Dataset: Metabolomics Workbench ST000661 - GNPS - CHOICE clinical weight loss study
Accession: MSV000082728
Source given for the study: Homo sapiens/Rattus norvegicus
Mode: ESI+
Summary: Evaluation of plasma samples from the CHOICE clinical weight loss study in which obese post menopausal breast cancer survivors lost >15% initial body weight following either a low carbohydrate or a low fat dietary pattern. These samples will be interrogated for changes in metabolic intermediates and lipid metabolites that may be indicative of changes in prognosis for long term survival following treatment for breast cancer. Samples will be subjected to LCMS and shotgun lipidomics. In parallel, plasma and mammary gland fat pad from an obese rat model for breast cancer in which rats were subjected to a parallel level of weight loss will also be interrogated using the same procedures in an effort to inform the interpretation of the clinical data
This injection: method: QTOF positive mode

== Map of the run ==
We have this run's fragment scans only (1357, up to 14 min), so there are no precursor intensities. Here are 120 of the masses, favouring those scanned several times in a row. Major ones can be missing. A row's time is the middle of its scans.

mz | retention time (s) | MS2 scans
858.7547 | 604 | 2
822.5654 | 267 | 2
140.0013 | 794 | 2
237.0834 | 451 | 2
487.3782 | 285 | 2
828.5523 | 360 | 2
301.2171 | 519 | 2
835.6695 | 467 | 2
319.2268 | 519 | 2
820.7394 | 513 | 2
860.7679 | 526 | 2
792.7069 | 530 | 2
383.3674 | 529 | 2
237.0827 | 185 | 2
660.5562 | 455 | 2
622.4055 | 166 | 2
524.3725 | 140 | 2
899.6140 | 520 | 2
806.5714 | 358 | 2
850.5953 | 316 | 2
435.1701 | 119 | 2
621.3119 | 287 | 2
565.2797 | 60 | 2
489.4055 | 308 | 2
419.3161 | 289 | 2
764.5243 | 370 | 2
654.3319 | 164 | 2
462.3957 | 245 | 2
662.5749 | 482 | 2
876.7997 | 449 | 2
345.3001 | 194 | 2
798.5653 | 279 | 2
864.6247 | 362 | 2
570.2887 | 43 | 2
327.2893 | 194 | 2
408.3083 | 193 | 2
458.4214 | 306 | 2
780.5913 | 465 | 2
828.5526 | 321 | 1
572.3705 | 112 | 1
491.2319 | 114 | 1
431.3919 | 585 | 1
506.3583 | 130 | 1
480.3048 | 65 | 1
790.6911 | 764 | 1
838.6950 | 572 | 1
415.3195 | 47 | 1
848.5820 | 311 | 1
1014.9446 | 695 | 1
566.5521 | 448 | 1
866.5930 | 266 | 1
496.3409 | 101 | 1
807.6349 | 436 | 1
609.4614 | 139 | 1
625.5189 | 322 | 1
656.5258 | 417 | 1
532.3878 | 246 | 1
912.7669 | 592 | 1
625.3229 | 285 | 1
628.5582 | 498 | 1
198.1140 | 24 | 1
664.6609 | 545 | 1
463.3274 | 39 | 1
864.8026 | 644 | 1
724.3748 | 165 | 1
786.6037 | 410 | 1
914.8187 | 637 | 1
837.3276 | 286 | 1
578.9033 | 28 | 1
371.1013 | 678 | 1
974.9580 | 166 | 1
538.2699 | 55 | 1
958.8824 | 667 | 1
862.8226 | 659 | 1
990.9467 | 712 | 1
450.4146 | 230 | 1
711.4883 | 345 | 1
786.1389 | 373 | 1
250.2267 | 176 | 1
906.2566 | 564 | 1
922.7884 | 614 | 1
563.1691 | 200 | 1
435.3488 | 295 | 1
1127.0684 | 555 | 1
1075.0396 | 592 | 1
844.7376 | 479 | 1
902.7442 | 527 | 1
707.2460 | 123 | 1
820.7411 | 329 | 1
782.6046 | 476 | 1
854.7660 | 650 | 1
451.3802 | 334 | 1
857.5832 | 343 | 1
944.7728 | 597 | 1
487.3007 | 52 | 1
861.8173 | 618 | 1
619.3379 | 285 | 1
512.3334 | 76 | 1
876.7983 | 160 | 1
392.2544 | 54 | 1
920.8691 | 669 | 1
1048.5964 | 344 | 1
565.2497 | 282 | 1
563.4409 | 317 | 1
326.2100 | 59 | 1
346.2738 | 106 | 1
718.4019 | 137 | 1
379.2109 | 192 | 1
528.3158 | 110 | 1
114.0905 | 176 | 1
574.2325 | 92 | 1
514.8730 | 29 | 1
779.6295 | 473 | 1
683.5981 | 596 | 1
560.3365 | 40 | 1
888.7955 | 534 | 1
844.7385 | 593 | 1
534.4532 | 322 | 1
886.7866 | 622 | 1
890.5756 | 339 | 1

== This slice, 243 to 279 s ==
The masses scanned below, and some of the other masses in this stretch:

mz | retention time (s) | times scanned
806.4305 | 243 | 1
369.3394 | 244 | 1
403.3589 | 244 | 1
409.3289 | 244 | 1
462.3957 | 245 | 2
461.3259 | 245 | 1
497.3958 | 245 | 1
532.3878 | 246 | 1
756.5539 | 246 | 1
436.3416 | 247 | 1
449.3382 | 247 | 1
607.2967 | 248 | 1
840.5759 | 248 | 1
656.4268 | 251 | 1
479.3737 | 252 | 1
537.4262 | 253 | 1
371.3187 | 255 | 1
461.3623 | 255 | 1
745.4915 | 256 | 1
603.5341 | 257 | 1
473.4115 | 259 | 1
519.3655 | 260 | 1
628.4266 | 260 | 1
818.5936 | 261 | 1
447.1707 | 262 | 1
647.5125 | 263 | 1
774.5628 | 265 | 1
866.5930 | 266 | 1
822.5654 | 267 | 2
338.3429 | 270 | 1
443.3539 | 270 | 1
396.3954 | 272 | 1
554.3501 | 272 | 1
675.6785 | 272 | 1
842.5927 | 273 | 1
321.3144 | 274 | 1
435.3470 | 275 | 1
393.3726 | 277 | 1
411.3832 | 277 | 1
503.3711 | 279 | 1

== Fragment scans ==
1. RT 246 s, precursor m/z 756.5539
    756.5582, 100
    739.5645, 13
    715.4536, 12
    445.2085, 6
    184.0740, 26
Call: PC 34:3, C42H78NO8P, [M+H]+; phosphatidylcholine by its class-specific fragments.
Fragment ions: 184.0740 = C5H15NO4P+; 756.5582 = C42H79NO8P+ precursor

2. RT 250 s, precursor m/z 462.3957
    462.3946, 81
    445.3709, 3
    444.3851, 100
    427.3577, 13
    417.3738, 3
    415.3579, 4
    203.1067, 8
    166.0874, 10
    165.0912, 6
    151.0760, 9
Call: Tentative composition C29H52NO3+. (p = 0.67).
Fragment ions: 151.0760 = C9H11O2+; 165.0912 = C10H13O2+; 166.0874 = C9H12NO2+; 203.1067 = C13H15O2+; 427.3577 = C29H47O2+ (H2O + NH3 lost); 444.3851 = C29H50NO2+ (H2O lost); 462.3946 = C29H52NO3+ precursor

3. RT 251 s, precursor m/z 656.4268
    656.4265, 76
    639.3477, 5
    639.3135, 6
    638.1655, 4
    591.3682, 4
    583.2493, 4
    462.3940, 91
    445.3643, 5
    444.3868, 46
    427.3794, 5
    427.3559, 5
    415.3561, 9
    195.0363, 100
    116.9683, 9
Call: Tentative formulas, best first: C33H64NNaO8P+ 0.17. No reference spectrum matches.

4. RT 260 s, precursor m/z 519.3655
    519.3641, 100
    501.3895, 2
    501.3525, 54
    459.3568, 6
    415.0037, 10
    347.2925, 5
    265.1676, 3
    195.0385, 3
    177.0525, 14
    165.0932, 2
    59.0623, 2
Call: Tentative formulas, best first: C26H51N2O8+ 0.44. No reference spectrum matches.

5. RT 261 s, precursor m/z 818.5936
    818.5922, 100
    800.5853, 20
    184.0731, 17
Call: Ion C44H85NO10P+, likely [M+H]+ of C44H84NO10P; structure open. (p = 0.74). Likely class: Glycerophospholipids.
Fragment ions: 184.0731 = C5H15NO4P+; 800.5853 = C44H83NO9P+ (H2O lost); 818.5922 = C44H85NO10P+ precursor

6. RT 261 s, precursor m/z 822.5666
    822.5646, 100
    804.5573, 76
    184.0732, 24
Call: Ion C46H81NO9P+, likely [M+H]+ of C46H80NO9P; structure open. (p = 0.95). Likely class: Glycerophospholipids.
Fragment ions: 184.0732 = C5H15NO4P+; 804.5573 = C46H79NO8P+ (H2O lost); 822.5646 = C46H81NO9P+ precursor

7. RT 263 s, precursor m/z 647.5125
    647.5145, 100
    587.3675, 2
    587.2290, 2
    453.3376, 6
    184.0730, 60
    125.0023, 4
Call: sphingomyelin; SM 30:1;O2; C35H71N2O6P; [M+H]+.
Fragment ions: 184.0730 = C5H15NO4P+; 453.3376 = C23H50O6P+ (C12H22N2 lost); 647.5145 = C35H72N2O6P+ precursor

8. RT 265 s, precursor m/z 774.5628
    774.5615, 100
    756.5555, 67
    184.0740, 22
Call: Likely the lipid PC 34:2;O (C42H80NO9P, [M+H]+). (p = 0.75).
Fragment ions: 184.0740 = C5H15NO4P+; 756.5555 = C42H79NO8P+ (H2O lost); 774.5615 = C42H81NO9P+ precursor

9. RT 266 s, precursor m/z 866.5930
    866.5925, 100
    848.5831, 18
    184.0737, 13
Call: Ion C48H85NO10P+, likely [M+H]+ of C48H84NO10P; structure open. (p = 0.81). Likely class: Glycerophospholipids.
Fragment ions: 184.0737 = C5H15NO4P+; 848.5831 = C48H83NO9P+ (H2O lost); 866.5925 = C48H85NO10P+ precursor

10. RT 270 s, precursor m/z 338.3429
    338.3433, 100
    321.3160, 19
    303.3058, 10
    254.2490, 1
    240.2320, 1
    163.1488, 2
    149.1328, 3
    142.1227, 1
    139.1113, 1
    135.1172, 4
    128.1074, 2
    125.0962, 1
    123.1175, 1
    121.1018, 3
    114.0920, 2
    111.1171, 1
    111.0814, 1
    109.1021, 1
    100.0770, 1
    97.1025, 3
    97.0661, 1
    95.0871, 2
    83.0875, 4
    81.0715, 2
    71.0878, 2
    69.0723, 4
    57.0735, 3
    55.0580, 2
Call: The ion is C22H44NO+. (p = 1.00). Likely class: Fatty Acyls.
Fragment ions: 97.0661 = C6H9O+; 97.1025 = C7H13+; 100.0770 = C5H10NO+; 109.1021 = C8H13+; 111.0814 = C7H11O+; 111.1171 = C8H15+; 114.0920 = C6H12NO+; 121.1018 = C9H13+; 123.1175 = C9H15+; 125.0962 = C8H13O+; 128.1074 = C7H14NO+; 135.1172 = C10H15+; 139.1113 = C9H15O+ (C13H29N lost); 142.1227 = C8H16NO+ (C14H28 lost); 149.1328 = C11H17+; 163.1488 = C12H19+; 240.2320 = C15H30NO+ (C7H14 lost); 254.2490 = C16H32NO+ (C6H12 lost); 303.3058 = C22H39+ (H2O + NH3 lost); 321.3160 = C22H41O+ (NH3 lost); 338.3433 = C22H44NO+ precursor

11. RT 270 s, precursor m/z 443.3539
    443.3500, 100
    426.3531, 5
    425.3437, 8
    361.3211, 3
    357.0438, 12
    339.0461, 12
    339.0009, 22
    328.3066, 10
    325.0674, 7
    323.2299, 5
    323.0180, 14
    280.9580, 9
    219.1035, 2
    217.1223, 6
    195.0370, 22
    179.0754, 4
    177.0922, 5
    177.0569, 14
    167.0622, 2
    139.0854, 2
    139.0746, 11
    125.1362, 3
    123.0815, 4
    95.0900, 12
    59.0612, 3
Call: Tentative composition C29H47O3+. This scan alone may not settle the call.

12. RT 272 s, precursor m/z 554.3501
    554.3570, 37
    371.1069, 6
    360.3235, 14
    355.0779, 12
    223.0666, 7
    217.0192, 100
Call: Tentative formulas, best first: C30H52NO6S+ 0.15. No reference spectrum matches.

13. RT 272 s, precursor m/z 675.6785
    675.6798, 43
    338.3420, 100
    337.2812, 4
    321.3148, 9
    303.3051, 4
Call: The ion is C44H87N2O2+. (p = 0.98).
Fragment ions: 321.3148 = C22H41O+; 338.3420 = C22H44NO+; 675.6798 = C44H87N2O2+ precursor

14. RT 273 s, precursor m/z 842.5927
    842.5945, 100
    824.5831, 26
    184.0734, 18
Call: A weak lead: PC O-38:5;O3, C46H84NO10P, [M+H]+. (p = 0.59).
Fragment ions: 184.0734 = C5H15NO4P+; 824.5831 = C46H83NO9P+ (H2O lost); 842.5945 = C46H85NO10P+ precursor

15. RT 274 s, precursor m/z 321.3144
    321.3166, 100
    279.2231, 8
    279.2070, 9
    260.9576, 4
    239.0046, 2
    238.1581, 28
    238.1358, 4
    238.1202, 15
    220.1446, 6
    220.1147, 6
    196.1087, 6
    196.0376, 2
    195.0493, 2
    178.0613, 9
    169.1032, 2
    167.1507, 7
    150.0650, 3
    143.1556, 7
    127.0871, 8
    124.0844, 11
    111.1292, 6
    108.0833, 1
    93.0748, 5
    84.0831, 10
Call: Tentative composition C22H41O+. This scan alone may not settle the call.

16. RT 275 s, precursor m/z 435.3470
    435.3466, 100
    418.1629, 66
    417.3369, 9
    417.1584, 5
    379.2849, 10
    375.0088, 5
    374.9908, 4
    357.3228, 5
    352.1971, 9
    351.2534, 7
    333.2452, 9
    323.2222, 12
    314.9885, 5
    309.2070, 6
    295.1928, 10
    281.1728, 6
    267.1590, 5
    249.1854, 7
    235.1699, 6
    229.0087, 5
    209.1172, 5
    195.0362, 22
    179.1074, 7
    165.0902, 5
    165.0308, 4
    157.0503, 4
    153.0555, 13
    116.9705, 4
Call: Tentative composition C27H47O4+.

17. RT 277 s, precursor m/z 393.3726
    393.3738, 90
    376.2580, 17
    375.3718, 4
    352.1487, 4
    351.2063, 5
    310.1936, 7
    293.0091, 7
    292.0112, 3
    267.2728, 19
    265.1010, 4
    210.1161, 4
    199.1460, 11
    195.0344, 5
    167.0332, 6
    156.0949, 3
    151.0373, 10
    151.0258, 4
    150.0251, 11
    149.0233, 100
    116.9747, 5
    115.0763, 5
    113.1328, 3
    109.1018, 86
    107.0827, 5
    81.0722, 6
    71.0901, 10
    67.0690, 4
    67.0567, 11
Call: Tentative composition C26H49O2+. This scan alone may not settle the call.

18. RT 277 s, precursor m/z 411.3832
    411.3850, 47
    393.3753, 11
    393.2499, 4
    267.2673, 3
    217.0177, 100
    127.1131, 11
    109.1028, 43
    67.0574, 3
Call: Mass differences fit H2O to 393.3753. Small ions: 127.1131 C8H15O+. No formula scored well. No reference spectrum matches.

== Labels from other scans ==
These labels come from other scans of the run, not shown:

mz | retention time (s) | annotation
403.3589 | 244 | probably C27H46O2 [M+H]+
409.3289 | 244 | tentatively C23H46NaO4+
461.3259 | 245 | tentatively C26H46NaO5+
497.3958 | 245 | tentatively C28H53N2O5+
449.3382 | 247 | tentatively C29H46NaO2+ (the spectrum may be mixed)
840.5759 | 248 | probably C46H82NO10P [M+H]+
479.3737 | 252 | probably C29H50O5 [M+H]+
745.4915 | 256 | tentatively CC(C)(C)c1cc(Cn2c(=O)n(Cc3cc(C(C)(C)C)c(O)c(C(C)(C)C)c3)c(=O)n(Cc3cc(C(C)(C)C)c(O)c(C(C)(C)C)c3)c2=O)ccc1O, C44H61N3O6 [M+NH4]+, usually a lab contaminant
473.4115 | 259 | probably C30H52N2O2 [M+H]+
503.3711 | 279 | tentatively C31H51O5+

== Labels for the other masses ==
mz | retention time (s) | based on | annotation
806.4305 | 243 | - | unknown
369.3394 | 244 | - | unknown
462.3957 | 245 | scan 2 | tentatively C29H52NO3+
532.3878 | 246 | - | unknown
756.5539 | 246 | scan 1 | PC 34:3, C42H78NO8P [M+H]+
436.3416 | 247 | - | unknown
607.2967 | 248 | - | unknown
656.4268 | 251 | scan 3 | unknown
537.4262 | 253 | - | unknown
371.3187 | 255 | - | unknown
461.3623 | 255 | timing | probably [M+H-H2O]+ of the molecule that gives 479.3737 (C29H50O5)
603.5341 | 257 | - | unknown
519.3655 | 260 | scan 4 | unknown
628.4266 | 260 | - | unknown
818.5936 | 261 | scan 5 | probably C44H84NO10P [M+H]+
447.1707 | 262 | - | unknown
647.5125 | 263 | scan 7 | SM 30:1;O2, C35H71N2O6P [M+H]+
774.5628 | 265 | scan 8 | likely PC 34:2;O, C42H80NO9P [M+H]+
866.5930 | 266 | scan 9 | probably C48H84NO10P [M+H]+
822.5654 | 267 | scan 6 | probably C46H80NO9P [M+H]+
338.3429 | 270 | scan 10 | C22H44NO+
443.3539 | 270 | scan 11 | tentatively C29H47O3+
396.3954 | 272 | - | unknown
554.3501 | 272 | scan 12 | unknown
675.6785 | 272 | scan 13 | C44H87N2O2+
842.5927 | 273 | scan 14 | tentatively PC O-38:5;O3, C46H84NO10P [M+H]+
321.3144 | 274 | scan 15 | tentatively C22H41O+
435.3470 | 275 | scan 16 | tentatively C27H47O4+
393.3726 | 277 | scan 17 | tentatively C26H49O2+
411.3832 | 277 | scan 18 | unknown

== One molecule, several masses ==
- At 252 s, 2 masses probably come from one molecule, C29H50O5: 479.3737 [M+H]+ and 461.3623 [M+H-H2O]+.